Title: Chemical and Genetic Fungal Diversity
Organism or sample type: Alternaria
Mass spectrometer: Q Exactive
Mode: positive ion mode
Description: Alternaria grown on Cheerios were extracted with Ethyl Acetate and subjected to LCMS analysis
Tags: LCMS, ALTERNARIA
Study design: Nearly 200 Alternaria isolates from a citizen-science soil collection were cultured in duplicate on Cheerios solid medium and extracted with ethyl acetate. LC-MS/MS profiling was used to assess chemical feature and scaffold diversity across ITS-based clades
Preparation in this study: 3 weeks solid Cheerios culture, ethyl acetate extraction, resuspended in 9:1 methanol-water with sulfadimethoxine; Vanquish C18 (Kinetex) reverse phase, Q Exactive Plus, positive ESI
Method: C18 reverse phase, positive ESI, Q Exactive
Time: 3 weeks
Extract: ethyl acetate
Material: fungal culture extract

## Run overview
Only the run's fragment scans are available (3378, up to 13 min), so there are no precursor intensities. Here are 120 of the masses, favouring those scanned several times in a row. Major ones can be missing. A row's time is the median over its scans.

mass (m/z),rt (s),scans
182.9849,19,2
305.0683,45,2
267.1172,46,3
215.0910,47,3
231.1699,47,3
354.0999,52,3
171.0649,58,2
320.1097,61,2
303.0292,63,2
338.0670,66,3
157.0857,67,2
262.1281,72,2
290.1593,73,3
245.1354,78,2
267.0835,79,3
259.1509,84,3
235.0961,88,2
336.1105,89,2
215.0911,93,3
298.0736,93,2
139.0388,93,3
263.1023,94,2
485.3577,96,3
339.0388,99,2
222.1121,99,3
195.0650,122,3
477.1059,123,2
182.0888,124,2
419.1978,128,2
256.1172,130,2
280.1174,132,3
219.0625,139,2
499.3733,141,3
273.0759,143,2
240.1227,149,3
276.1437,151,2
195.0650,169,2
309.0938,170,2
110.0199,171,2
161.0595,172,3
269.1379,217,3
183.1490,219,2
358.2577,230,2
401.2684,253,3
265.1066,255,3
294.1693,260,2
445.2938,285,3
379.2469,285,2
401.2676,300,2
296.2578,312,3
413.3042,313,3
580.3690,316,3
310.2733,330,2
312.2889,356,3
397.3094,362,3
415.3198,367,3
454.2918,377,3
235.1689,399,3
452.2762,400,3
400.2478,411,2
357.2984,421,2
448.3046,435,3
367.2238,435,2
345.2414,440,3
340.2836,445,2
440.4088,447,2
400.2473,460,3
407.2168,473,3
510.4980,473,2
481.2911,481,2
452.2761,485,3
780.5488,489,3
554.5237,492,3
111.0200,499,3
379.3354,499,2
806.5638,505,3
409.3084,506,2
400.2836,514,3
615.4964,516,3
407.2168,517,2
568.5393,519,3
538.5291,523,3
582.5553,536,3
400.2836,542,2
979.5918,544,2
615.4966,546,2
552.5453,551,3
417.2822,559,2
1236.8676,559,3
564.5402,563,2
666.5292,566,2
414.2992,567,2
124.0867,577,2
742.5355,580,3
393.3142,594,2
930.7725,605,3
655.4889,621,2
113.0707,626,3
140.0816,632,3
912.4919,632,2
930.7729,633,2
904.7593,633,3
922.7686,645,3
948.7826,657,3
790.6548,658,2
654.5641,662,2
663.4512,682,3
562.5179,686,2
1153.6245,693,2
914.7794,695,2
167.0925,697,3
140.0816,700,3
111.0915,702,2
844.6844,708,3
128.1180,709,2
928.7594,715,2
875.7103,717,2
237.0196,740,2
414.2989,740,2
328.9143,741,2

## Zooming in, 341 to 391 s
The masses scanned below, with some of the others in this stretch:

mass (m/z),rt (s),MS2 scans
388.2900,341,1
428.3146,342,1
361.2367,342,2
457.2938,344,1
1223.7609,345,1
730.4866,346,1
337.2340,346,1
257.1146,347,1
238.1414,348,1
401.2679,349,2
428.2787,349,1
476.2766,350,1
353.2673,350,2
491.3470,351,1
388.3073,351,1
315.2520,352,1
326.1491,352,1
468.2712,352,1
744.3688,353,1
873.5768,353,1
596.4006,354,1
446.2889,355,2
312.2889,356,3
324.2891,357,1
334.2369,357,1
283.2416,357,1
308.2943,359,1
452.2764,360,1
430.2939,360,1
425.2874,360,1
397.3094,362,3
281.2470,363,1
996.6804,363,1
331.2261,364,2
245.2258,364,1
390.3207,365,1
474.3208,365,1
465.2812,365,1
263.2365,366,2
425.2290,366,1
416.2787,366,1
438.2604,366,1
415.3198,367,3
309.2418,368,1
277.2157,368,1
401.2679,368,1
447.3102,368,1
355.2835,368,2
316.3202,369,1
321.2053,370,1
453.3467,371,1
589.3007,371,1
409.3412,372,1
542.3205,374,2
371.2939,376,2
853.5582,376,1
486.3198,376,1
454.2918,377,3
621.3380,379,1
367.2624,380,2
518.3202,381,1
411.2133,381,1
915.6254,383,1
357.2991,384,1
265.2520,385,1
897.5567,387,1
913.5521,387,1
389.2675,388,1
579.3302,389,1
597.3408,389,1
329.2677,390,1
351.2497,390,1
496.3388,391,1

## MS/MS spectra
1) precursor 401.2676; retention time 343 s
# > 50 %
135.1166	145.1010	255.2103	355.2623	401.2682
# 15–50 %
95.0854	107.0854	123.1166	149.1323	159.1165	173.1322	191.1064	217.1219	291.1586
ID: Level 3: related to the [M+H-2H2O]+ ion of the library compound, CC(C=CC(=O)O)C1CCC2C3CCC4CC(O)CCC4(C)C3CC(O)C12C, with +CH2O2 (+46.0055 Da). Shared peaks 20, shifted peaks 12. That gives C25H37O4+. The scaffold is a hypothesis.
Peak assignments:
  401.2682 C25H37O4+ (precursor)
  355.2623 C24H35O2+ (loss of CH2O2)
  291.1586 C17H23O4+
  255.2103 C19H27+
  217.1219 C14H17O2+
  191.1064 C12H15O2+
  173.1322 C13H17+
  159.1165 C12H15+
  149.1323 C11H17+
  145.1010 C11H13+
  135.1166 C10H15+
  107.0854 C8H11+
  95.0854 C7H11+

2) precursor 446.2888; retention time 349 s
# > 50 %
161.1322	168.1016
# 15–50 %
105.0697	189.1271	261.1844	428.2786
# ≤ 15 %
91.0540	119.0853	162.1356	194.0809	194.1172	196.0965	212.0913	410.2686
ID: Composition C26H40NO5+; not identified further.
Peak assignments:
  428.2786 C26H38NO4+ (loss of H2O)
  410.2686 C26H36NO3+ (loss of 2 H2O)
  261.1844 C17H25O2+
  212.0913 C10H14NO4+
  196.0965 C10H14NO3+
  194.1172 C11H16NO2+
  194.0809 C10H12NO3+
  189.1271 C13H17O+
  168.1016 C9H14NO2+
  161.1322 C12H17+
  119.0853 C9H11+
  105.0697 C8H9+
  91.0540 C7H7+

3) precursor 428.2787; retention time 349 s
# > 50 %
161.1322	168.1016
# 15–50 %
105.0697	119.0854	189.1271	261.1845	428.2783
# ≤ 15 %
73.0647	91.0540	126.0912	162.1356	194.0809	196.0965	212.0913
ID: Composition C26H38NO4+; not identified further.
Peak assignments:
  428.2783 C26H38NO4+ (precursor)
  261.1845 C17H25O2+
  212.0913 C10H14NO4+
  196.0965 C10H14NO3+
  194.0809 C10H12NO3+
  189.1271 C13H17O+
  168.1016 C9H14NO2+
  161.1322 C12H17+
  126.0912 C7H12NO+
  119.0854 C9H11+
  105.0697 C8H9+
  91.0540 C7H7+
  73.0647 C4H9O+

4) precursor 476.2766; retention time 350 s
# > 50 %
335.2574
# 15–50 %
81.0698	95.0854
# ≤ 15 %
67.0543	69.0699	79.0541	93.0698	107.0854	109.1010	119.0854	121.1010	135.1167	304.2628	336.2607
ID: Fragments are those of a lysophosphatidylethanolamine. Mass fits LPE 18:3, C23H42NO7P, as [M+H]+.
Peak assignments:
  335.2574 C21H35O3+
  304.2628 C20H34NO+
  135.1167 C10H15+
  119.0854 C9H11+
  109.1010 C8H13+
  107.0854 C8H11+
  95.0854 C7H11+
  93.0698 C7H9+
  81.0698 C6H9+
  79.0541 C6H7+
  69.0699 C5H9+
  67.0543 C5H7+

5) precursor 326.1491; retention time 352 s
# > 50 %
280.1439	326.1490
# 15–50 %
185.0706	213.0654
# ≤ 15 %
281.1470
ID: Likely formula C18H19N3O3 ([M+H]+, ion C18H20N3O3+).
Chance of each structure for C18H19N3O3 [M+H]+:
  0.05 CCC(C)C(NC(=O)c1cc2c(cn1)[nH]c1ccccc12)C(=O)O
  0.04 CC(C)CC(NC(=O)c1nccc2c1[nH]c1ccccc12)C(=O)O (in silico)
  0.03 CC(C)CC(NC(=O)c1cc2c(cn1)[nH]c1ccccc12)C(=O)O
  0.88 none of these
Peak assignments:
  326.1490 C18H20N3O3+ (precursor)
  280.1439 C17H18N3O+ (loss of CH2O2)
  213.0654 C12H9N2O2+
  185.0706 C11H9N2O+

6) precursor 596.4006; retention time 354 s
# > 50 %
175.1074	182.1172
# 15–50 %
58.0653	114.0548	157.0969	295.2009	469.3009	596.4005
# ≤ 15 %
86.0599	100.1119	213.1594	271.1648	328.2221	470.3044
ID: Likely formula C30H53N5O7 ([M+H]+, ion C30H54N5O7+). Class: Peptidomimetics.
Peak assignments:
  596.4005 C30H54N5O7+ (precursor)
  469.3009 C23H41N4O6+
  328.2221 C16H30N3O4+
  295.2009 C16H27N2O3+
  271.1648 C13H23N2O4+
  213.1594 C11H21N2O2+
  182.1172 C10H16NO2+
  175.1074 C7H15N2O3+
  157.0969 C7H13N2O2+
  114.0548 C5H8NO2+
  100.1119 C6H14N+
  86.0599 C4H8NO+
  58.0653 C3H8N+

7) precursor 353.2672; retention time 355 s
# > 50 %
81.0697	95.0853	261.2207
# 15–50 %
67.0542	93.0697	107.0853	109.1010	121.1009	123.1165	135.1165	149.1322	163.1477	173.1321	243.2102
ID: Lipid MG 18:3 (C21H36O4, [M+H]+); chains and positions are not fixed.
Peak assignments:
  261.2207 C18H29O+ (loss of C3H8O3)
  243.2102 C18H27+
  173.1321 C13H17+
  163.1477 C12H19+
  149.1322 C11H17+
  135.1165 C10H15+
  123.1165 C9H15+
  109.1010 C8H13+
  107.0853 C8H11+
  95.0853 C7H11+
  93.0697 C7H9+
  81.0697 C6H9+
  67.0542 C5H7+

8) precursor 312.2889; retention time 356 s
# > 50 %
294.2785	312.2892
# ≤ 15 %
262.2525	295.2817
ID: Likely formula C19H37NO2 ([M+H]+, ion C19H38NO2+).
Peak assignments:
  312.2892 C19H38NO2+ (precursor)
  294.2785 C19H36NO+ (loss of H2O)
  262.2525 C18H32N+

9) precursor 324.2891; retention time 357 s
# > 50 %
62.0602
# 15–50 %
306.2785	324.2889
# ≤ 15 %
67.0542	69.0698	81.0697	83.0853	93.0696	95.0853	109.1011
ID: Lipid NAE 18:2 (C20H37NO2, [M+H]+); chains and positions are not fixed.
Peak assignments:
  324.2889 C20H38NO2+ (precursor)
  306.2785 C20H36NO+ (loss of H2O)
  109.1011 C8H13+
  95.0853 C7H11+
  93.0696 C7H9+
  83.0853 C6H11+
  81.0697 C6H9+
  69.0698 C5H9+
  67.0542 C5H7+
  62.0602 C2H8NO+

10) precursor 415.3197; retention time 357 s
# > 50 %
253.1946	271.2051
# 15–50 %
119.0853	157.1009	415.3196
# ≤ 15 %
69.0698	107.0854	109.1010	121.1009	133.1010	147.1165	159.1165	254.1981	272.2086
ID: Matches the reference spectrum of diosgenin. Formula C27H42O3, ion [M+H]+, structure CC1CCC2(OC1)OC1CC3C4CC=C5CC(O)CCC5(C)C4CCC3(C)C1C2C.
Peak assignments:
  415.3196 C27H43O3+ (precursor)
  271.2051 C19H27O+
  253.1946 C19H25+
  159.1165 C12H15+
  157.1009 C12H13+
  147.1165 C11H15+
  133.1010 C10H13+
  119.0853 C9H11+
  109.1010 C8H13+
  107.0854 C8H11+

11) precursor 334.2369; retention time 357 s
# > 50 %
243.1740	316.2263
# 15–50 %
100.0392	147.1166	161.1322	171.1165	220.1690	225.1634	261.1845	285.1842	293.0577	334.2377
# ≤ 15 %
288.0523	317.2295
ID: Composition C20H32NO3+; not identified further.
Peak assignments:
  334.2377 C20H32NO3+ (precursor)
  316.2263 C20H30NO2+ (loss of H2O)
  285.1842 C19H25O2+
  261.1845 C17H25O2+ (loss of C3H7NO)
  243.1740 C17H23O+ (loss of C3H9NO2)
  225.1634 C17H21+
  220.1690 C14H22NO+
  171.1165 C13H15+
  161.1322 C12H17+
  147.1166 C11H15+
  100.0392 C4H6NO2+

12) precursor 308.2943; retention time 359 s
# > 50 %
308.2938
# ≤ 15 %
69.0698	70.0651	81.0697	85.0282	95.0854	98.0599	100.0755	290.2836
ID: Composition C20H38NO+; not identified further.
Peak assignments:
  308.2938 C20H38NO+ (precursor)
  290.2836 C20H36N+ (loss of H2O)
  100.0755 C5H10NO+
  98.0599 C5H8NO+
  95.0854 C7H11+
  81.0697 C6H9+
  70.0651 C4H8N+
  69.0698 C5H9+

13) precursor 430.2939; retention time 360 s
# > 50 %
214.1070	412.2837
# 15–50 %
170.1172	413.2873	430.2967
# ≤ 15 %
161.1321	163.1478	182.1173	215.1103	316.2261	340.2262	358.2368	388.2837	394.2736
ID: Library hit: CCC(C)c1c(O)c(C(=O)C2C3C(C)CC(C)CC3C=CC2C2(C)OC2C)c(O)n1C; C26H39NO4; [M+H]+.
Peak assignments:
  430.2967 C26H40NO4+ (precursor)
  412.2837 C26H38NO3+ (loss of H2O)
  394.2736 C26H36NO2+ (loss of 2 H2O)
  388.2837 C24H38NO3+ (loss of C2H2O)
  358.2368 C22H32NO3+ (piece *C1C=CC2CC(C)CC(C)C2C1C(=O)c1c(O)c(C(C)CC)n(C)c1O)
  340.2262 C22H30NO2+ (loss of C4H10O2)
  316.2261 C20H30NO2+
  214.1070 C10H16NO4+
  182.1173 C10H16NO2+
  170.1172 C9H16NO2+ (piece *c1c(O)c(C(C)CC)n(C)c1O)
  163.1478 C12H19+
  161.1321 C12H17+

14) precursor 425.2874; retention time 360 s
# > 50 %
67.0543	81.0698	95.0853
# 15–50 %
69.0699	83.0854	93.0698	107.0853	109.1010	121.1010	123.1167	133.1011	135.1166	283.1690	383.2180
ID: Composition C24H41O6+; not identified further.
Peak assignments:
  135.1166 C10H15+
  133.1011 C10H13+
  123.1167 C9H15+
  109.1010 C8H13+
  107.0853 C8H11+
  95.0853 C7H11+
  93.0698 C7H9+
  83.0854 C6H11+
  81.0698 C6H9+
  69.0699 C5H9+
  67.0543 C5H7+

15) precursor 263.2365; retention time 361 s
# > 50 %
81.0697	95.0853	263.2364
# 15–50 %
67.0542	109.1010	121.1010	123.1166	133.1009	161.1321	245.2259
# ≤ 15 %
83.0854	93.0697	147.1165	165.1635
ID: Composition C18H31O+; not identified further. Class: Fatty Acyls.
Peak assignments:
  263.2364 C18H31O+ (precursor)
  245.2259 C18H29+ (loss of H2O)
  165.1635 C12H21+ (loss of C6H10O)
  161.1321 C12H17+
  147.1165 C11H15+
  133.1009 C10H13+
  123.1166 C9H15+
  109.1010 C8H13+
  95.0853 C7H11+
  93.0697 C7H9+
  83.0854 C6H11+
  81.0697 C6H9+
  67.0542 C5H7+

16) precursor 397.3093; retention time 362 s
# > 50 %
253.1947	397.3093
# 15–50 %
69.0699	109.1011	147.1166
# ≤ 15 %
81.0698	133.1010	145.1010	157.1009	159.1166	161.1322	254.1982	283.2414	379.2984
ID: Composition C27H41O2+; not identified further.
Peak assignments:
  397.3093 C27H41O2+ (precursor)
  379.2984 C27H39O+ (loss of H2O)
  283.2414 C21H31+
  253.1947 C19H25+
  161.1322 C12H17+
  159.1166 C12H15+
  157.1009 C12H13+
  147.1166 C11H15+
  145.1010 C11H13+
  133.1010 C10H13+
  109.1011 C8H13+
  81.0698 C6H9+
  69.0699 C5H9+

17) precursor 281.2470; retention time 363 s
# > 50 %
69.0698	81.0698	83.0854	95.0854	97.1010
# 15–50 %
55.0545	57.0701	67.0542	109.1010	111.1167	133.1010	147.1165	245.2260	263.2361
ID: [M+H]+ of FA 18:2, C18H32O2; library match, given at the level the spectrum supports.
Peak assignments:
  263.2361 C18H31O+ (loss of H2O)
  245.2260 C18H29+ (loss of 2 H2O)
  147.1165 C11H15+
  133.1010 C10H13+
  111.1167 C8H15+
  109.1010 C8H13+
  97.1010 C7H13+
  95.0854 C7H11+
  83.0854 C6H11+
  81.0698 C6H9+
  69.0698 C5H9+
  67.0542 C5H7+
  57.0701 C4H9+

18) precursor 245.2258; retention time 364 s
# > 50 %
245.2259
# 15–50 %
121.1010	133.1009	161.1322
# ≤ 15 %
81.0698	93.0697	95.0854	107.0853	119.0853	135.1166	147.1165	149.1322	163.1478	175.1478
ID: Composition C18H29+; not identified further.
Peak assignments:
  245.2259 C18H29+ (precursor)
  175.1478 C13H19+ (loss of C5H10)
  163.1478 C12H19+ (loss of C6H10)
  161.1322 C12H17+ (loss of C6H12)
  149.1322 C11H17+ (loss of C7H12)
  147.1165 C11H15+ (loss of C7H14)
  135.1166 C10H15+
  133.1009 C10H13+
  119.0853 C9H11+
  107.0853 C8H11+
  95.0854 C7H11+
  93.0697 C7H9+
  81.0698 C6H9+

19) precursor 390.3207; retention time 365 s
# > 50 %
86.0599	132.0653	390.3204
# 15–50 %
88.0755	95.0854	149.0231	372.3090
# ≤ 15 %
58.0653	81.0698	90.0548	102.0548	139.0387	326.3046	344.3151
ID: Likely formula C21H43NO5 ([M+H]+, ion C21H44NO5+).
Peak assignments:
  390.3204 C21H44NO5+ (precursor)
  372.3090 C21H42NO4+ (loss of H2O)
  344.3151 C20H42NO3+ (loss of CH2O2)
  326.3046 C20H40NO2+ (loss of CH2O2 + H2O)
  139.0387 C7H7O3+
  132.0653 C5H10NO3+
  102.0548 C4H8NO2+
  95.0854 C7H11+
  90.0548 C3H8NO2+
  88.0755 C4H10NO+
  86.0599 C4H8NO+
  81.0698 C6H9+
  58.0653 C3H8N+

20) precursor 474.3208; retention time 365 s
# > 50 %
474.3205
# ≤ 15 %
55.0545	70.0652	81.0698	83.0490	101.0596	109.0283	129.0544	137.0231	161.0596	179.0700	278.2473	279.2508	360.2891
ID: Best ion formula, uncertain: C28H44NO5+.
Peak assignments:
  474.3205 C28H44NO5+ (precursor)
  360.2891 C23H38NO2+
  278.2473 C18H32NO+
  179.0700 C10H11O3+
  161.0596 C10H9O2+
  137.0231 C7H5O3+
  129.0544 C6H9O3+
  109.0283 C6H5O2+
  101.0596 C5H9O2+
  83.0490 C5H7O+
  81.0698 C6H9+
  70.0652 C4H8N+
  55.0545 C4H7+

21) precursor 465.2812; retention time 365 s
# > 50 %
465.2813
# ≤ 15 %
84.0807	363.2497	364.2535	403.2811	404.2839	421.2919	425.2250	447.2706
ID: Likely formula C24H42O7 ([M+Na]+, ion C24H42NaO7+).
Peak assignments:
  465.2813 C24H42NaO7+ (precursor)
  447.2706 C24H40NaO6+ (loss of H2O)
  421.2919 C23H42NaO5+ (loss of CO2)
  403.2811 C23H40NaO4+ (loss of CH2O3)
  363.2497 C20H36NaO4+

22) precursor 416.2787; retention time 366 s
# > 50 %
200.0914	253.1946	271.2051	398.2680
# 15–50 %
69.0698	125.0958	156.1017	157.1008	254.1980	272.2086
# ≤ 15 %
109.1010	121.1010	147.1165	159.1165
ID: Likely formula C25H37NO4 ([M+H]+, ion C25H38NO4+).
Chance of each structure for C25H37NO4 [M+H]+:
  0.20 CC1CC(C)C2C(C=CC(C3(C)OC3C)C2C(=O)C2=C(O)C(C(C)C)N(C)C2=O)C1
  0.80 none of these
Peak assignments:
  398.2680 C25H36NO3+ (loss of H2O)
  271.2051 C19H27O+
  253.1946 C19H25+
  200.0914 C9H14NO4+
  159.1165 C12H15+
  157.1008 C12H13+
  156.1017 C8H14NO2+
  147.1165 C11H15+
  125.0958 C8H13O+
  109.1010 C8H13+
  69.0698 C5H9+

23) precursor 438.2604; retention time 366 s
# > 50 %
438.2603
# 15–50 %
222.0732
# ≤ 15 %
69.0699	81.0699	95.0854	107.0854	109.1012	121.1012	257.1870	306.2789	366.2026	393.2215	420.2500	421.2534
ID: Likely formula C25H37NO4 ([M+Na]+, ion C25H37NNaO4+).
Chance of each structure for C25H37NO4 [M+Na]+:
  0.34 CC=C(C)C1C=CC2CC(C)CC(C)C2C1C(O)=C1C(=O)NC(CC(C)(C)O)C1=O
  0.12 CC1CC(C)C2C(C=CC(C3(C)OC3C)C2C(=O)C2=C(O)C(C(C)C)N(C)C2=O)C1
  0.54 none of these
Peak assignments:
  438.2603 C25H37NNaO4+ (precursor)
  420.2500 C25H35NNaO3+ (loss of H2O)
  366.2026 C21H29NNaO3+ (loss of C4H8O)
  257.1870 C16H26NaO+
  222.0732 C9H13NNaO4+
  109.1012 C8H13+
  107.0854 C8H11+
  95.0854 C7H11+
  81.0699 C6H9+
  69.0699 C5H9+

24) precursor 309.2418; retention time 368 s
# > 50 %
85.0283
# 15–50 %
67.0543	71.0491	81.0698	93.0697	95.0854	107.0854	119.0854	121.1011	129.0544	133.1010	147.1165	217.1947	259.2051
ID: Composition C19H33O3+; not identified further.
Peak assignments:
  259.2051 C18H27O+
  217.1947 C16H25+ (loss of C3H8O3)
  147.1165 C11H15+
  133.1010 C10H13+
  129.0544 C6H9O3+
  119.0854 C9H11+
  107.0854 C8H11+
  95.0854 C7H11+
  93.0697 C7H9+
  85.0283 C4H5O2+
  81.0698 C6H9+
  71.0491 C4H7O+
  67.0543 C5H7+

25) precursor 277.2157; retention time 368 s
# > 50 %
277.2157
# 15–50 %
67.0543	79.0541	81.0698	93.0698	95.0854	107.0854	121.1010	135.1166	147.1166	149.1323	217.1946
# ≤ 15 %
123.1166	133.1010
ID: Level 4: C18H29O2+.
Peak assignments:
  277.2157 C18H29O2+ (precursor)
  217.1946 C16H25+ (loss of C2H4O2)
  149.1323 C11H17+
  147.1166 C11H15+
  135.1166 C10H15+
  133.1010 C10H13+
  123.1166 C9H15+
  107.0854 C8H11+
  95.0854 C7H11+
  93.0698 C7H9+
  81.0698 C6H9+
  79.0541 C6H7+
  67.0543 C5H7+

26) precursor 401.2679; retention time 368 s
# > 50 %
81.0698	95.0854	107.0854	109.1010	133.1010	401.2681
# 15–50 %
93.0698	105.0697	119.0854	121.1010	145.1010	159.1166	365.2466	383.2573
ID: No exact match. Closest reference: terpestacin, CC1=CCC2(C)C(=O)C(=O)C(=C(C)CO)C2CCC(C)C(O)CCC(C)=CCC1 ([M+H]+ 403.2843), shifted by -2.0157 (-H2). (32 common, 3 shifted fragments) Formula C25H36O4, [M+H]+. Likely change: two fewer hydrogens (one more ring or double bond). The scaffold is a hypothesis.
Peak assignments:
  401.2681 C25H37O4+ (precursor)
  383.2573 C25H35O3+ (loss of H2O)
  365.2466 C25H33O2+ (loss of 2 H2O)
  159.1166 C12H15+
  145.1010 C11H13+
  133.1010 C10H13+
  119.0854 C9H11+
  109.1010 C8H13+
  107.0854 C8H11+
  105.0697 C8H9+
  95.0854 C7H11+
  93.0698 C7H9+
  81.0698 C6H9+

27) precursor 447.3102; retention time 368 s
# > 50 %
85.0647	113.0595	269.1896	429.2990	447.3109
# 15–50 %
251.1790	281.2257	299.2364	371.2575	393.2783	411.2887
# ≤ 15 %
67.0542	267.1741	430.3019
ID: Composition C27H43O5+; not identified further.
Peak assignments:
  447.3109 C27H43O5+ (precursor)
  429.2990 C27H41O4+ (loss of H2O)
  411.2887 C27H39O3+ (loss of 2 H2O)
  393.2783 C27H37O2+ (loss of 3 H2O)
  371.2575 C24H35O3+ (loss of C3H8O2)
  299.2364 C21H31O+
  281.2257 C21H29+
  269.1896 C19H25O+
  113.0595 C6H9O2+
  85.0647 C5H9O+
  67.0542 C5H7+

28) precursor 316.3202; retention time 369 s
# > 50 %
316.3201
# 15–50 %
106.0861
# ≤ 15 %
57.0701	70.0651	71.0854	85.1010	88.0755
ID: Composition C19H42NO2+; not identified further.
Peak assignments:
  316.3201 C19H42NO2+ (precursor)
  85.1010 C6H13+
  71.0854 C5H11+
  57.0701 C4H9+

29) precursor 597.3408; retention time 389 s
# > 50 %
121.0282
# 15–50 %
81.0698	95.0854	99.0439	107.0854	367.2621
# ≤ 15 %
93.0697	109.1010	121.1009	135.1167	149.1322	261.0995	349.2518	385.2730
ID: Best ion formula, uncertain: C35H49O8+.
Peak assignments:
  385.2730 C25H37O3+
  367.2621 C25H35O2+
  349.2518 C25H33O+
  149.1322 C11H17+
  135.1167 C10H15+
  121.0282 C7H5O2+
  109.1010 C8H13+
  107.0854 C8H11+
  99.0439 C5H7O2+
  95.0854 C7H11+
  93.0697 C7H9+
  81.0698 C6H9+

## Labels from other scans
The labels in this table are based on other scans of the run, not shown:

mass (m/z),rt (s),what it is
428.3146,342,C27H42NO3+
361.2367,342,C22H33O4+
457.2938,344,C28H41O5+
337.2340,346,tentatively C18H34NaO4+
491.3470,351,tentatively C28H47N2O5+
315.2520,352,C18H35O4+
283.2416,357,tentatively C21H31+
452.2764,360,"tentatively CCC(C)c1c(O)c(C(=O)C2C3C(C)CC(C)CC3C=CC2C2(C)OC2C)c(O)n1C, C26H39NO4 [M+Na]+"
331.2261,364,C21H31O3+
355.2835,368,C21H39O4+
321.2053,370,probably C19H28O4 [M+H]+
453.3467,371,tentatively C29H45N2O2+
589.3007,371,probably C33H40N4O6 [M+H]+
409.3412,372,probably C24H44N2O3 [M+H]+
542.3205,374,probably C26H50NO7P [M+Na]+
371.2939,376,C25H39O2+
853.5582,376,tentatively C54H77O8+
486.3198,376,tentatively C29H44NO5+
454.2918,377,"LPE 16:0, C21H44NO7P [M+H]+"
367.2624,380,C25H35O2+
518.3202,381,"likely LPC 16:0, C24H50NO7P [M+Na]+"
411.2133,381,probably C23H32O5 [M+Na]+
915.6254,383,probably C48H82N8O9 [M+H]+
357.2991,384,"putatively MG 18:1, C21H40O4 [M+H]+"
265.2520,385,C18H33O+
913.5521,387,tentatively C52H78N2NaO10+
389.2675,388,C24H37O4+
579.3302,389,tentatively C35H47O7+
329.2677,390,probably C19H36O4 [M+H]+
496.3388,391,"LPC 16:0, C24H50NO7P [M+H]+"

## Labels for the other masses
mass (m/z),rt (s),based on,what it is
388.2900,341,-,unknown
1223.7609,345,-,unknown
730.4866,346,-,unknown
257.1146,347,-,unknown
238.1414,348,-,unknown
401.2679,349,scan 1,C25H37O4+
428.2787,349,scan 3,C26H38NO4+
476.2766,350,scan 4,"LPE 18:3, C23H42NO7P [M+H]+"
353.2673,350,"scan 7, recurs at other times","MG 18:3, C21H36O4 [M+H]+ (perhaps background, or a peak's tail)"
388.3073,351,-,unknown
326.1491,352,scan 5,probably C18H19N3O3 [M+H]+
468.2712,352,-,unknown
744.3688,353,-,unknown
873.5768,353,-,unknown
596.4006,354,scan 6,probably C30H53N5O7 [M+H]+
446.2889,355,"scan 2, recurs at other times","C26H40NO5+ (perhaps background, or a peak's tail)"
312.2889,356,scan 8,probably C19H37NO2 [M+H]+
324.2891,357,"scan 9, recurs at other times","NAE 18:2, C20H37NO2 [M+H]+ (perhaps background, or a peak's tail)"
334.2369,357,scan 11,C20H32NO3+
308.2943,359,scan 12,C20H38NO+
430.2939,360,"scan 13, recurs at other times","putatively CCC(C)c1c(O)c(C(=O)C2C3C(C)CC(C)CC3C=CC2C2(C)OC2C)c(O)n1C, C26H39NO4 [M+H]+ (perhaps background, or a peak's tail)"
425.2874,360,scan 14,C24H41O6+
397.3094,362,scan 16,C27H41O2+
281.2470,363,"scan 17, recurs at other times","putatively FA 18:2, C18H32O2 [M+H]+ (perhaps background, or a peak's tail)"
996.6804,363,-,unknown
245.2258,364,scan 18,C18H29+
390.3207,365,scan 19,probably C21H43NO5 [M+H]+
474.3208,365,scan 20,tentatively C28H44NO5+
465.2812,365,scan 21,probably C24H42O7 [M+Na]+
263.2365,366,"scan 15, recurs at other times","C18H31O+ (perhaps background, or a peak's tail)"
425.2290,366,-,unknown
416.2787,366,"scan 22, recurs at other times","probably C25H37NO4 [M+H]+ (perhaps background, or a peak's tail)"
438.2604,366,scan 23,probably C25H37NO4 [M+Na]+
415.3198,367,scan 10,"putatively diosgenin, C27H42O3 [M+H]+"
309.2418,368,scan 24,C19H33O3+
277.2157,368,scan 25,C18H29O2+
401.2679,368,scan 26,probably C25H36O4 [M+H]+
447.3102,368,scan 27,C27H43O5+
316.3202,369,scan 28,C19H42NO2+
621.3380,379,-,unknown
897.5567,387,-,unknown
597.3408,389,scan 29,tentatively C35H49O8+
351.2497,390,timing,probably [M+Na]+ of the molecule that gives 329.2677 (C19H36O4)

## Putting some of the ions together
- At 390 s, 2 masses probably come from one molecule, C19H36O4: 329.2677 [M+H]+ and 351.2497 [M+Na]+.